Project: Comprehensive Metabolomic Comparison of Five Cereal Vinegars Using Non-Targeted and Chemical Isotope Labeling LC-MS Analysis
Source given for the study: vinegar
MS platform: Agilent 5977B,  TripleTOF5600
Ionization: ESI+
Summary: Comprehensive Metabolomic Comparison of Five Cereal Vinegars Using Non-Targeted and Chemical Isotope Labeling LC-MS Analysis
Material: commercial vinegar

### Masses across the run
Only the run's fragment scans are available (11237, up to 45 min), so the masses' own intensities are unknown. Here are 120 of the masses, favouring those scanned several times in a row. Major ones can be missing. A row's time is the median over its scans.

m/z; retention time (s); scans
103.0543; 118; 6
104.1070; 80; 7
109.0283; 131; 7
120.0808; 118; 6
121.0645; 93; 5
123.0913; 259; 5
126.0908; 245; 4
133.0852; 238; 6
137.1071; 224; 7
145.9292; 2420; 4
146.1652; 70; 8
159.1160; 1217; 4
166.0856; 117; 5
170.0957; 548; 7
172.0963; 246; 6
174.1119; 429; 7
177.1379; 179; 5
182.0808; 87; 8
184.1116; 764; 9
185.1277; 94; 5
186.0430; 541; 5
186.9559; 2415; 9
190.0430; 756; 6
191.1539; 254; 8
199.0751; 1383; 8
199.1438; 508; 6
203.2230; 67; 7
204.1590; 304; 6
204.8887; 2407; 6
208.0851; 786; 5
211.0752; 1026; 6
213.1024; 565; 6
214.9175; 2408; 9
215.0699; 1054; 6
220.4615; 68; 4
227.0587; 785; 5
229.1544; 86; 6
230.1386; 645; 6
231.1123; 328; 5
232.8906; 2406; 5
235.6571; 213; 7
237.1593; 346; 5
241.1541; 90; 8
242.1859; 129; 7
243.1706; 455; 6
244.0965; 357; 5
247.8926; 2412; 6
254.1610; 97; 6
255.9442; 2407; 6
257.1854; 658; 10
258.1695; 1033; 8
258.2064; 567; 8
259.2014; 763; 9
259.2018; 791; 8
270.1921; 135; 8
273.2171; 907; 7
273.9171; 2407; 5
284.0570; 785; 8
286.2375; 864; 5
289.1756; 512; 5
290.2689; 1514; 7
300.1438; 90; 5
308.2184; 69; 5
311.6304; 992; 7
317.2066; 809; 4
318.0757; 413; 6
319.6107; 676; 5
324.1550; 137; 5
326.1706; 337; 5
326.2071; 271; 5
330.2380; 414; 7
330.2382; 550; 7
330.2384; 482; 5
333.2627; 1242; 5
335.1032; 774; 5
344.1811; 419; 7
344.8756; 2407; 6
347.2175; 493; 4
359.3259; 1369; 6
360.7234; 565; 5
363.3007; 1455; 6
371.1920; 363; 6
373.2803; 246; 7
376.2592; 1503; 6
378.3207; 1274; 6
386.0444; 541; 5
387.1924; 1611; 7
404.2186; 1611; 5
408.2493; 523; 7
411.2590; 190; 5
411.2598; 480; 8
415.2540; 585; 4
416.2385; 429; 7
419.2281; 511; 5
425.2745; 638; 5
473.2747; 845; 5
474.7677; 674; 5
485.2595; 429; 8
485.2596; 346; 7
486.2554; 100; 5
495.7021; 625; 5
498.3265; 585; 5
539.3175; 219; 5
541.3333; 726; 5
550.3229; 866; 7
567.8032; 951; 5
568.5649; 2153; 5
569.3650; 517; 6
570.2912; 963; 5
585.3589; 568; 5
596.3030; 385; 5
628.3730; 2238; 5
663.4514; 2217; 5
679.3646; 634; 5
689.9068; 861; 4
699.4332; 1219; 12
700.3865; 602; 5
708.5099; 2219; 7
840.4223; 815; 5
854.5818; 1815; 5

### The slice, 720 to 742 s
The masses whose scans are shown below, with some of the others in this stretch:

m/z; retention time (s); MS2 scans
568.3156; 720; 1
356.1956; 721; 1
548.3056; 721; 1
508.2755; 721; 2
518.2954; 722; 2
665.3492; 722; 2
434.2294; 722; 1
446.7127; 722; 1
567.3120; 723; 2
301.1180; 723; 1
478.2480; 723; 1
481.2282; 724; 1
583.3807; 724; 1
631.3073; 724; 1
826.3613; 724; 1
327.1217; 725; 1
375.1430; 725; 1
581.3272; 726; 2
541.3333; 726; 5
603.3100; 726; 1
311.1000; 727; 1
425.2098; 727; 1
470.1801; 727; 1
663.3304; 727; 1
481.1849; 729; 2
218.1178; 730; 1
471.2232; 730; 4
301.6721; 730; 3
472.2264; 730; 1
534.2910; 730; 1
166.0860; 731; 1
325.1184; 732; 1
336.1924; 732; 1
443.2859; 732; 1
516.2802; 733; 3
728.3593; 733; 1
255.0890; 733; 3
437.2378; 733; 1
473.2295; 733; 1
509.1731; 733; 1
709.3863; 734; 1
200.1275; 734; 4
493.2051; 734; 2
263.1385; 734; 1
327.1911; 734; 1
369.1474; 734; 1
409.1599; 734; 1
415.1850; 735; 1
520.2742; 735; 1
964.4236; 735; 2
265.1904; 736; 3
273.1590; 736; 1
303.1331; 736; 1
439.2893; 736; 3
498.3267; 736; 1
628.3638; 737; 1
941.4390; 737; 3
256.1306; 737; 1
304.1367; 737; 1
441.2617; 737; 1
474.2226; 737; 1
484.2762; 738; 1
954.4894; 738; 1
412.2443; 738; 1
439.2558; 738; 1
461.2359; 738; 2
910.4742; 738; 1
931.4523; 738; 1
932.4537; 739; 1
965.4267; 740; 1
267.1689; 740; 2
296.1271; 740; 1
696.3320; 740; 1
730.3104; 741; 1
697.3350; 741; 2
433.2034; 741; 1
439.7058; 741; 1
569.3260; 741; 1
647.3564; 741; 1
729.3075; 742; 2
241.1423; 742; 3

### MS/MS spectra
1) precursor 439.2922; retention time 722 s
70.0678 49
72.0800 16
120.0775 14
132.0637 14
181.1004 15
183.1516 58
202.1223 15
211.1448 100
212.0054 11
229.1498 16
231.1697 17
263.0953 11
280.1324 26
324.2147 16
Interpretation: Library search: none. No confident formula. Fragments with one fitting formula: 72.0800 C4H10N+.

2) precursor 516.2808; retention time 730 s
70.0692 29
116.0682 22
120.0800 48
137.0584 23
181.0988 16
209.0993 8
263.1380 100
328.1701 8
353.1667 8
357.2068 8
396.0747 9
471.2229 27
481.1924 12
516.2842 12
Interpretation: Ion formula C26H38N5O6+; adduct and structure open. This ion alone may not settle the call. Confidence 0.93.
Peak formulas, by exact mass:
- 516.2842: C26H38N5O6+ (precursor)
- 471.2229: C24H31N4O6+ (C2H7N lost)
- 353.1667: C24H21N2O+
- 328.1701: C23H22NO+
- 137.0584: C6H7N3O+•
- 120.0800: C8H10N+

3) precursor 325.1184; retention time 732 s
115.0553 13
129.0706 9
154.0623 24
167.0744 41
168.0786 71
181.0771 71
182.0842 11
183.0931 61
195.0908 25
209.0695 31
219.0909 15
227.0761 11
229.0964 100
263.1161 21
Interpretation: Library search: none. Ranked ion formulas (unconfirmed): C18H17N2O4+ 0.31. Fragments with one fitting formula: 129.0706 C10H9+, 115.0553 C9H7+.

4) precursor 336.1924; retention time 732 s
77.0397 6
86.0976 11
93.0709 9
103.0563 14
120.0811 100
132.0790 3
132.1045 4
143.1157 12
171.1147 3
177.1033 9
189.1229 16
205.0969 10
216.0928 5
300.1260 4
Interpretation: Likely formula C17H25N3O4 ([M+H]+, ion C17H26N3O4+). Confidence 0.98. Class: Polypeptides.
Peak formulas, by exact mass:
- 205.0969: C11H13N2O2+
- 189.1229: C8H17N2O3+
- 177.1033: C10H13N2O+
- 120.0811: C8H10N+
- 93.0709: C7H9+
- 86.0976: C5H12N+
- 77.0397: C6H5+
Possible structures for C17H25N3O4 [M+H]+ (probability):
- Phe-Gly-Leu, CC(C)CC(NC(=O)CNC(=O)C(N)Cc1ccccc1)C(=O)O, p=46%
- Phe-Gly-Ile, CCC(C)C(NC(=O)CNC(=O)C(N)Cc1ccccc1)C(=O)O, p=5%
- other, p=49%

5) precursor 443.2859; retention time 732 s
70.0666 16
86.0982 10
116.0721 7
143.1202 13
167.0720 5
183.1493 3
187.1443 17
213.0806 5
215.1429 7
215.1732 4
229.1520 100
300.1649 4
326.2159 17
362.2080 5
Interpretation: Ion formula C21H39N4O6+; adduct and structure open. A better scan would help confirm this. Much of the strong signal is not assigned to this ion.

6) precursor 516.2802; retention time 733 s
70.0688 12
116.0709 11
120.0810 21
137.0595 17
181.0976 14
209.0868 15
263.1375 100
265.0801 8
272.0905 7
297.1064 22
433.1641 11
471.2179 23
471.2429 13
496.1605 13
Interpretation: Best ion formula, uncertain: C26H38N5O6+. This ion alone may not settle the call. Confidence 0.90.
Peak formulas, by exact mass:
- 297.1064: C11H15N5O5+•
- 181.0976: C9H13N2O2+
- 137.0595: C8H9O2+
- 120.0810: C8H10N+
- 116.0709: C5H10NO2+

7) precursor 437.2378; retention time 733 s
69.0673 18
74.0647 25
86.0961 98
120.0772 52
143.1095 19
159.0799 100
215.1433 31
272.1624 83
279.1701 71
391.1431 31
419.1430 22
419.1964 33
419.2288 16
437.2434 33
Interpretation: Best ion formula, uncertain: C21H33N4O6+. Confidence 0.70.
Peak formulas, by exact mass:
- 437.2434: C21H33N4O6+ (precursor)
- 419.2288: C21H31N4O5+ (H2O lost)
- 279.1701: C15H23N2O3+
- 215.1433: C15H19O+
- 159.0799: C11H11O+
- 120.0772: C3H10N3O2+
- 86.0961: C5H12N+

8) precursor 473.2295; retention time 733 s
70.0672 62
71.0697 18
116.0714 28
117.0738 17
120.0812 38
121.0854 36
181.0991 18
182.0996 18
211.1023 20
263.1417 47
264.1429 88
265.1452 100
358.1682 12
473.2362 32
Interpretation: Likely formula C24H30N4O6 ([M+H]+, ion C24H31N4O6+). The selected precursor is its M+2 isotope peak. Confidence 0.77.

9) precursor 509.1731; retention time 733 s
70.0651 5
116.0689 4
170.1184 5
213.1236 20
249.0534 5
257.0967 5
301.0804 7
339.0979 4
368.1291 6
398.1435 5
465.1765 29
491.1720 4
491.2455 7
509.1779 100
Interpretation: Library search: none. Ranked ion formulas (unconfirmed): C27H29N2O6S+ 0.20. Fragments with one fitting formula: 170.1184 C9H16NO2+, 70.0651 C4H8N+. Often a marker: 70.0651 (proline immonium); isomers are possible.

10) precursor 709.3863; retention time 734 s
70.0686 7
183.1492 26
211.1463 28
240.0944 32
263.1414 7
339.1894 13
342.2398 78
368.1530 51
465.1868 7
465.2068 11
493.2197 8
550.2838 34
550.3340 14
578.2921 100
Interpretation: Best ion formula, uncertain: C32H53N8O10+. Confidence 0.57.
Peak formulas, by exact mass:
- 578.2921: C26H40N7O8+
- 550.2838: C21H40N7O10+
- 240.0944: C5H14N5O6+
- 183.1492: C10H19N2O+

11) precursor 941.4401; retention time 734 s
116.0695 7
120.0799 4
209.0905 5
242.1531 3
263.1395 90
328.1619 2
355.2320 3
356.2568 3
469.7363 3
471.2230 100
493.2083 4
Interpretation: Best ion formula, uncertain: C48H61N8O12+. Confidence 0.90.
Peak formulas, by exact mass:
- 263.1395: C14H19N2O3+

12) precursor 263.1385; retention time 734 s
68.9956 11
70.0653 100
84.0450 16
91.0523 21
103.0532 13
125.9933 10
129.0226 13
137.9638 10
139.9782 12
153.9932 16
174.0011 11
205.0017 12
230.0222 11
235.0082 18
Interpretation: Likely formula C14H18N2O3 ([M+H]+, ion C14H19N2O3+). Much of the strong signal is not assigned to this ion.

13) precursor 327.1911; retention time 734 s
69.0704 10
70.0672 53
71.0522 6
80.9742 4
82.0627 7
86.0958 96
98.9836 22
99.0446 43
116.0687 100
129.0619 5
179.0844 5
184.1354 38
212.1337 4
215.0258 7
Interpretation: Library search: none. No confident formula. Fragments with one fitting formula: 86.0958 C5H12N+, 69.0704 C5H9+. Often a marker: 86.0958 (leucine or isoleucine immonium); isomers are possible.

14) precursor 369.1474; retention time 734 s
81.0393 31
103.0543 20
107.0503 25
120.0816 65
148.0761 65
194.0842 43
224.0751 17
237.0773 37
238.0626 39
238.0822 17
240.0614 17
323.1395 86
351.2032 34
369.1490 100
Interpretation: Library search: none. No confident formula. Fragments with one fitting formula: 120.0816 C8H10N+, 107.0503 C7H7O+, 103.0543 C8H7+. Often a marker: 120.0816 (phenylalanine immonium); isomers are possible.

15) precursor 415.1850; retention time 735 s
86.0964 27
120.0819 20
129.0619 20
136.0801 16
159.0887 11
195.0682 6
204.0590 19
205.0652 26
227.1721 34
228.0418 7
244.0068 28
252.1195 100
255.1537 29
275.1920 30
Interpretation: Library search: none. No confident formula. Fragments with one fitting formula: 120.0819 C8H10N+, 86.0964 C5H12N+. Often a marker: 120.0819 (phenylalanine immonium), 86.0964 (leucine or isoleucine immonium); isomers are possible.

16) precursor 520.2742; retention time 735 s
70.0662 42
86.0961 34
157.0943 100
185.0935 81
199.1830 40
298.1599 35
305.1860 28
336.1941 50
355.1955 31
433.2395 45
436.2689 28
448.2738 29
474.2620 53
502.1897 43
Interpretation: Best ion formula, uncertain: C25H38N5O7+. Confidence 0.57.
Peak formulas, by exact mass:
- 305.1860: C17H25N2O3+
- 185.0935: C8H13N2O3+
- 86.0961: C5H12N+
- 70.0662: C4H8N+

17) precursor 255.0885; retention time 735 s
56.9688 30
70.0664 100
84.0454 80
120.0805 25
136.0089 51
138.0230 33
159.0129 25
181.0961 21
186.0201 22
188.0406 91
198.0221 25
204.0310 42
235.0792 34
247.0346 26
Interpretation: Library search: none. No confident formula. Fragments with one fitting formula: 120.0805 C8H10N+, 84.0454 C4H6NO+. Often a marker: 120.0805 (phenylalanine immonium), 84.0454 (glutamate or glutamine fragment); isomers are possible.

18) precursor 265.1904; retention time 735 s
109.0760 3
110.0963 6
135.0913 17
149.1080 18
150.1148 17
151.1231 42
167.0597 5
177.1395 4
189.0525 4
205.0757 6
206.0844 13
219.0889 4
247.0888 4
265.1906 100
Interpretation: Ion formula C15H25N2O2+; adduct and structure open. Confidence 1.00.
Peak formulas, by exact mass:
- 265.1906: C15H25N2O2+ (precursor)
- 177.1395: C11H17N2+ (C4H8O2 lost)
- 151.1231: C9H15N2+
- 150.1148: C9H14N2+•
- 149.1080: C9H13N2+
- 135.0913: C8H11N2+
- 110.0963: C7H12N+
- 109.0760: C6H9N2+

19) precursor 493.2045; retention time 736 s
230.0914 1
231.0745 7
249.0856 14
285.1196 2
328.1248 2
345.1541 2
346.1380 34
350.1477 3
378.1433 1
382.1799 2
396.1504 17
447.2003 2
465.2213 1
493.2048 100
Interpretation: Likely formula C24H30N4O6 ([M+Na]+, ion C24H30N4NaO6+). Confidence 0.99. Class: Polypeptides.
Peak formulas, by exact mass:
- 493.2048: C24H30N4NaO6+ (precursor)
- 447.2003: C23H28N4NaO4+ (CH2O2 lost)
- 350.1477: C18H21N3NaO3+
- 249.0856: C10H14N2NaO4+
- 231.0745: C10H12N2NaO3+
Possible structures for C24H30N4O6 [M+Na]+ (probability):
- O=C1CCC(C(=O)N2CCCC2C(=O)NC(Cc2ccccc2)C(=O)N2CCCC2C(=O)O)N1 (in silico), p=7%
- O=C1CCC(C(=O)N2CCCC2C(=O)N2CCCC2C(=O)NC(Cc2ccccc2)C(=O)O)N1 (in silico), p=7%
- other, p=86%

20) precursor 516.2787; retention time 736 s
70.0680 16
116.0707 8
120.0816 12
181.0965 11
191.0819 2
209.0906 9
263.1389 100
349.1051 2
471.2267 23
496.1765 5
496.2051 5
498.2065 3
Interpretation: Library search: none. No confident formula. Fragments with one fitting formula: 120.0816 C8H10N+, 116.0707 C5H10NO2+.

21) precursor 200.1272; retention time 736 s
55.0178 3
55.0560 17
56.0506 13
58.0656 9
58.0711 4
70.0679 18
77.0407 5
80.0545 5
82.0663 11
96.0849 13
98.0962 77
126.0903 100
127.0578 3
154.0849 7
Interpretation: Ion formula C10H18NO3+; adduct and structure open. A better scan would help confirm this.

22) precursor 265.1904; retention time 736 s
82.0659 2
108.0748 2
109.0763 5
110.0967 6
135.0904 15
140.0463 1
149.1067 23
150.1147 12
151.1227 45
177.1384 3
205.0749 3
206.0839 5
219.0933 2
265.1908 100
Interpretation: Ion formula C15H25N2O2+; adduct and structure open. Confidence 1.00. Class: Carboxylic acids and derivatives.
Peak formulas, by exact mass:
- 265.1908: C15H25N2O2+ (precursor)
- 177.1384: C11H17N2+ (C4H8O2 lost)
- 151.1227: C9H15N2+
- 150.1147: C9H14N2+•
- 149.1067: C9H13N2+
- 110.0967: C7H12N+
- 109.0763: C6H9N2+
- 82.0659: C5H8N+

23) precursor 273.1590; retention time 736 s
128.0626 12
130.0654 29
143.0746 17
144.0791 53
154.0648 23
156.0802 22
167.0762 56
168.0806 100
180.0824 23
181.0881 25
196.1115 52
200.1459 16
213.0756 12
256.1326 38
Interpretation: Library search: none. No confident formula. Precursor loses NH3 to 256.1326. Fragments with one fitting formula: 130.0654 C9H8N+. Often a marker: 130.0654 (indole methylene); isomers are possible.

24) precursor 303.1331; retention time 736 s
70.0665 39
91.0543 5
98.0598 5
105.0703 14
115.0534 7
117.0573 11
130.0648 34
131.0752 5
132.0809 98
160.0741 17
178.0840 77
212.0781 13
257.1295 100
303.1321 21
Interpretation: Likely formula C16H18N2O4 ([M+H]+, ion C16H19N2O4+). Confidence 0.99. Class: Carboxylic acids and derivatives.
Peak formulas, by exact mass:
- 303.1321: C16H19N2O4+ (precursor)
- 257.1295: C15H17N2O2+ (CH2O2 lost)
- 212.0781: C9H12N2O4+•
- 132.0809: C9H10N+
- 130.0648: C9H8N+
- 117.0573: C8H7N+•
- 115.0534: C9H7+
- 105.0703: C8H9+
- 98.0598: C5H8NO+
- 91.0543: C7H7+
Possible structures for C16H18N2O4 [M+H]+ (probability):
- O=C(O)CN1C(=O)C2CCCN2C(=O)C1Cc1ccccc1 (in silico), p=16%
- other, p=84%

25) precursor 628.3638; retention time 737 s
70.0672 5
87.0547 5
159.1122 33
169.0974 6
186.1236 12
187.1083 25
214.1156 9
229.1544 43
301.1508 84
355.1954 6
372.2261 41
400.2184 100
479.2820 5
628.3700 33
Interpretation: Likely formula C28H49N7O9 ([M+H]+, ion C28H50N7O9+). Confidence 0.98.
Peak formulas, by exact mass:
- 628.3700: C28H50N7O9+ (precursor)
- 479.2820: C19H39N6O8+
- 372.2261: C16H30N5O5+
- 229.1544: C11H21N2O3+
- 187.1083: C8H15N2O3+
- 186.1236: C8H16N3O2+
- 169.0974: C8H13N2O2+
- 159.1122: C7H15N2O2+
- 87.0547: C3H7N2O+

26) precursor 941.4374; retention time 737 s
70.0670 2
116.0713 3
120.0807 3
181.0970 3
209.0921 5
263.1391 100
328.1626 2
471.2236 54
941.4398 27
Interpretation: Appears at about the same time as scan 19, and the two masses fit one molecule, C24H30N4O6, as [M+Na]+ there and [2M+H]+ here. The ion is then C48H61N8O12+.
Peak formulas, by exact mass:
- 941.4398: C48H61N8O12+ (precursor)
- 263.1391: C14H19N2O3+
- 209.0921: C10H13N2O3+

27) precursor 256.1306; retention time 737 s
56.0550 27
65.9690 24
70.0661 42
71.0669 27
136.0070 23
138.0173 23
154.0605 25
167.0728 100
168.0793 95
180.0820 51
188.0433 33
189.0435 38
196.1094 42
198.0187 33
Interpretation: Best ion formula, uncertain: C14H19NNaO2+. Much of the strong signal is not assigned to this ion.

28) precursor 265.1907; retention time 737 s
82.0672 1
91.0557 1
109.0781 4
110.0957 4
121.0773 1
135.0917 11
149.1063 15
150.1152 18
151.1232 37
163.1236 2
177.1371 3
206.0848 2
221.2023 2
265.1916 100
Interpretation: Ion formula C15H25N2O2+; adduct and structure open. Confidence 1.00. Class: Carboxylic acids and derivatives.
Peak formulas, by exact mass:
- 265.1916: C15H25N2O2+ (precursor)
- 221.2023: C14H25N2+ (CO2 lost)
- 163.1236: C10H15N2+
- 151.1232: C9H15N2+
- 150.1152: C9H14N2+•
- 135.0917: C8H11N2+
- 110.0957: C7H12N+

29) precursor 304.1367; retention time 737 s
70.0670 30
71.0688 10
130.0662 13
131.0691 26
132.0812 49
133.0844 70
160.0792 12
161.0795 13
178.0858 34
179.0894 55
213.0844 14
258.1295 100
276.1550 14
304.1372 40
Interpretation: Ion formula C16H19N2O4+; adduct and structure open. The selected precursor is its M+1 isotope peak.

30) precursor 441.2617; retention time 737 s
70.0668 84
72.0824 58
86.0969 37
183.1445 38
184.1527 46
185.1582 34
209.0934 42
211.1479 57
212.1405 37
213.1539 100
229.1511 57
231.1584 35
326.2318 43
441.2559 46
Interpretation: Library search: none. No confident formula. Fragments with one fitting formula: 86.0969 C5H12N+. Often a marker: 86.0969 (leucine or isoleucine immonium); isomers are possible.

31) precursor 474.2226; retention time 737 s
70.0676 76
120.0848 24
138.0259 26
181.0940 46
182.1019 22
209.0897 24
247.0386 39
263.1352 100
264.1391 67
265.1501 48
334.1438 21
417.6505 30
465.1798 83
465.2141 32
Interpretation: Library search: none. No confident formula.

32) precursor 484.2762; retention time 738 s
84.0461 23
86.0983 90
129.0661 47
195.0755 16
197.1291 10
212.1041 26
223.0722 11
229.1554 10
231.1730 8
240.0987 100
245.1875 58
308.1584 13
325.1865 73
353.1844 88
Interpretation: Likely formula C22H37N5O7 ([M+H]+, ion C22H38N5O7+). Confidence 0.83.
Peak formulas, by exact mass:
- 325.1865: C15H25N4O4+
- 245.1875: C12H25N2O3+
- 240.0987: C10H14N3O4+
- 229.1554: C11H21N2O3+
- 223.0722: C10H11N2O4+
- 212.1041: C9H14N3O3+
- 197.1291: C10H17N2O2+
- 129.0661: C5H9N2O2+
Possible structures for C22H37N5O7 [M+H]+ (probability):
- CCC(C)C(NC(=O)C(NC(=O)C(CCC(N)=O)NC(=O)C1CCC(=O)N1)C(C)CC)C(=O)O (in silico), p=6%
- CCC(C)C(NC(=O)C(CCC(N)=O)NC(=O)C1CCC(=O)N1)C(=O)NC(CC(C)C)C(=O)O (in silico), p=4%
- other, p=90%

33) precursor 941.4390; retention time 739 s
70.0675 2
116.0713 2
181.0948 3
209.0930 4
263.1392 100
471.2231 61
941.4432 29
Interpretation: Comes out with scan 19, and the two masses fit one molecule, C24H30N4O6, as [M+Na]+ there and [2M+H]+ here. That would make the ion C48H61N8O12+.
Peak formulas, by exact mass:
- 941.4432: C48H61N8O12+ (precursor)
- 263.1392: C14H19N2O3+

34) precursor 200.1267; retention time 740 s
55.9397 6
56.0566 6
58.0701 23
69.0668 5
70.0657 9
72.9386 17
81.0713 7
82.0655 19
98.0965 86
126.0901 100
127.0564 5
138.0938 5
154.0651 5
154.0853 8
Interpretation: Best ion formula, uncertain: C10H18NO3+. A better scan would help confirm this.

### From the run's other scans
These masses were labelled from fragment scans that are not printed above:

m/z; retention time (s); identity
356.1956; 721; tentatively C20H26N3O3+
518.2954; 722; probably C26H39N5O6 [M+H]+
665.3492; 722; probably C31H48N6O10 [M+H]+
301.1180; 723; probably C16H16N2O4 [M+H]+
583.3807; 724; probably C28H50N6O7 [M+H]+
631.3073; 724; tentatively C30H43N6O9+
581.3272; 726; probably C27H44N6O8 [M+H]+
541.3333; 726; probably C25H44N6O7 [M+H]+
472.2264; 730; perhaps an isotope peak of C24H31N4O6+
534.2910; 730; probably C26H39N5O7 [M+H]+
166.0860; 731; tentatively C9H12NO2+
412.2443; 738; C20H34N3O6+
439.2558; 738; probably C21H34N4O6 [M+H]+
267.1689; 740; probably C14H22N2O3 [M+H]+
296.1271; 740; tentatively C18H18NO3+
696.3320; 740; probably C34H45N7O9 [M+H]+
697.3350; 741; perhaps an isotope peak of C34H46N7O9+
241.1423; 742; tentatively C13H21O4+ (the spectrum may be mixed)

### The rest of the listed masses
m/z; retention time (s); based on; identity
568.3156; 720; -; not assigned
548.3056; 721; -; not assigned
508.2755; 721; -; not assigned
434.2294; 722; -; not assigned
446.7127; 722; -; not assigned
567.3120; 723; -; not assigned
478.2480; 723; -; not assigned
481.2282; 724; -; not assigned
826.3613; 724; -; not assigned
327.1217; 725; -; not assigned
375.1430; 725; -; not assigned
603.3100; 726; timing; probably [M+Na]+ of the molecule that gives 581.3272 (C27H44N6O8)
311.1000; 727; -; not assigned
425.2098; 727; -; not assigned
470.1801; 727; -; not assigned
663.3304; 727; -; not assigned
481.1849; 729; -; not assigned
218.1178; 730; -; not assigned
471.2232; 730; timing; probably [M+H]+ of the molecule that gives 493.2051 (C24H30N4O6)
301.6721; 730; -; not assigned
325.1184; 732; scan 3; not assigned
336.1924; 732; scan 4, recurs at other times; probably C17H25N3O4 [M+H]+ (perhaps background, or a peak's tail)
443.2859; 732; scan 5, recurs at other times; probably C21H39N4O6+ (the spectrum may be mixed) (perhaps background, or a peak's tail)
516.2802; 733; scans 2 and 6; probably C26H38N5O6+
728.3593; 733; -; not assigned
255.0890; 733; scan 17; not assigned
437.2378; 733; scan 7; tentatively C21H33N4O6+
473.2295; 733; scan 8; perhaps an isotope peak of C24H31N4O6+
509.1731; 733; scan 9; not assigned
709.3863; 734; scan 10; tentatively C32H53N8O10+
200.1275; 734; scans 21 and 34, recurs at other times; probably C10H18NO3+ (perhaps background, or a peak's tail)
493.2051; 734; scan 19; probably C24H30N4O6 [M+Na]+
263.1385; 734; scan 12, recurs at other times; probably C14H18N2O3 [M+H]+ (the spectrum may be mixed) (perhaps background, or a peak's tail)
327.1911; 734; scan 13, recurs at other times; not assigned (perhaps background, or a peak's tail)
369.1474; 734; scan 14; not assigned
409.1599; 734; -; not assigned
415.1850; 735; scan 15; not assigned
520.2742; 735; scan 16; tentatively C25H38N5O7+
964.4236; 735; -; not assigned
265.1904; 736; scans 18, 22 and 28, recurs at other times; C15H25N2O2+ (perhaps background, or a peak's tail)
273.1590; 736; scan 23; not assigned
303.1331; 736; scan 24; probably C16H18N2O4 [M+H]+
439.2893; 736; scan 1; not assigned
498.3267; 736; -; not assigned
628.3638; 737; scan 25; probably C28H49N7O9 [M+H]+
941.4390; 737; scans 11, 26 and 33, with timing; probably [2M+H]+ of the molecule that gives 493.2051 (C24H30N4O6)
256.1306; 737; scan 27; tentatively C14H19NNaO2+ (the spectrum may be mixed)
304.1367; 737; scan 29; perhaps an isotope peak of C16H19N2O4+
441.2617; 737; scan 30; not assigned
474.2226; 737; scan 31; not assigned
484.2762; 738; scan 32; probably C22H37N5O7 [M+H]+
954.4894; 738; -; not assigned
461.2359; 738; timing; probably [M+Na]+ of the molecule that gives 439.2558 (C21H34N4O6)
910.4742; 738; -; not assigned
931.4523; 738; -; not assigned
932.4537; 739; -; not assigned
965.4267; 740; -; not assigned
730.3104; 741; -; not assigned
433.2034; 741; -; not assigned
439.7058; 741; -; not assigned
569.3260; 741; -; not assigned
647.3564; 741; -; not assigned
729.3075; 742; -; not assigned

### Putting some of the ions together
- At 726 s, 2 masses probably come from one molecule, C27H44N6O8: 581.3272 [M+H]+ and 603.3100 [M+Na]+.
- At 734 s, 3 masses probably come from one molecule, C24H30N4O6: 493.2051 [M+Na]+, 471.2232 [M+H]+ and 941.4390 [2M+H]+.
- At 738 s, 2 masses probably come from one molecule, C21H34N4O6: 439.2558 [M+H]+ and 461.2359 [M+Na]+.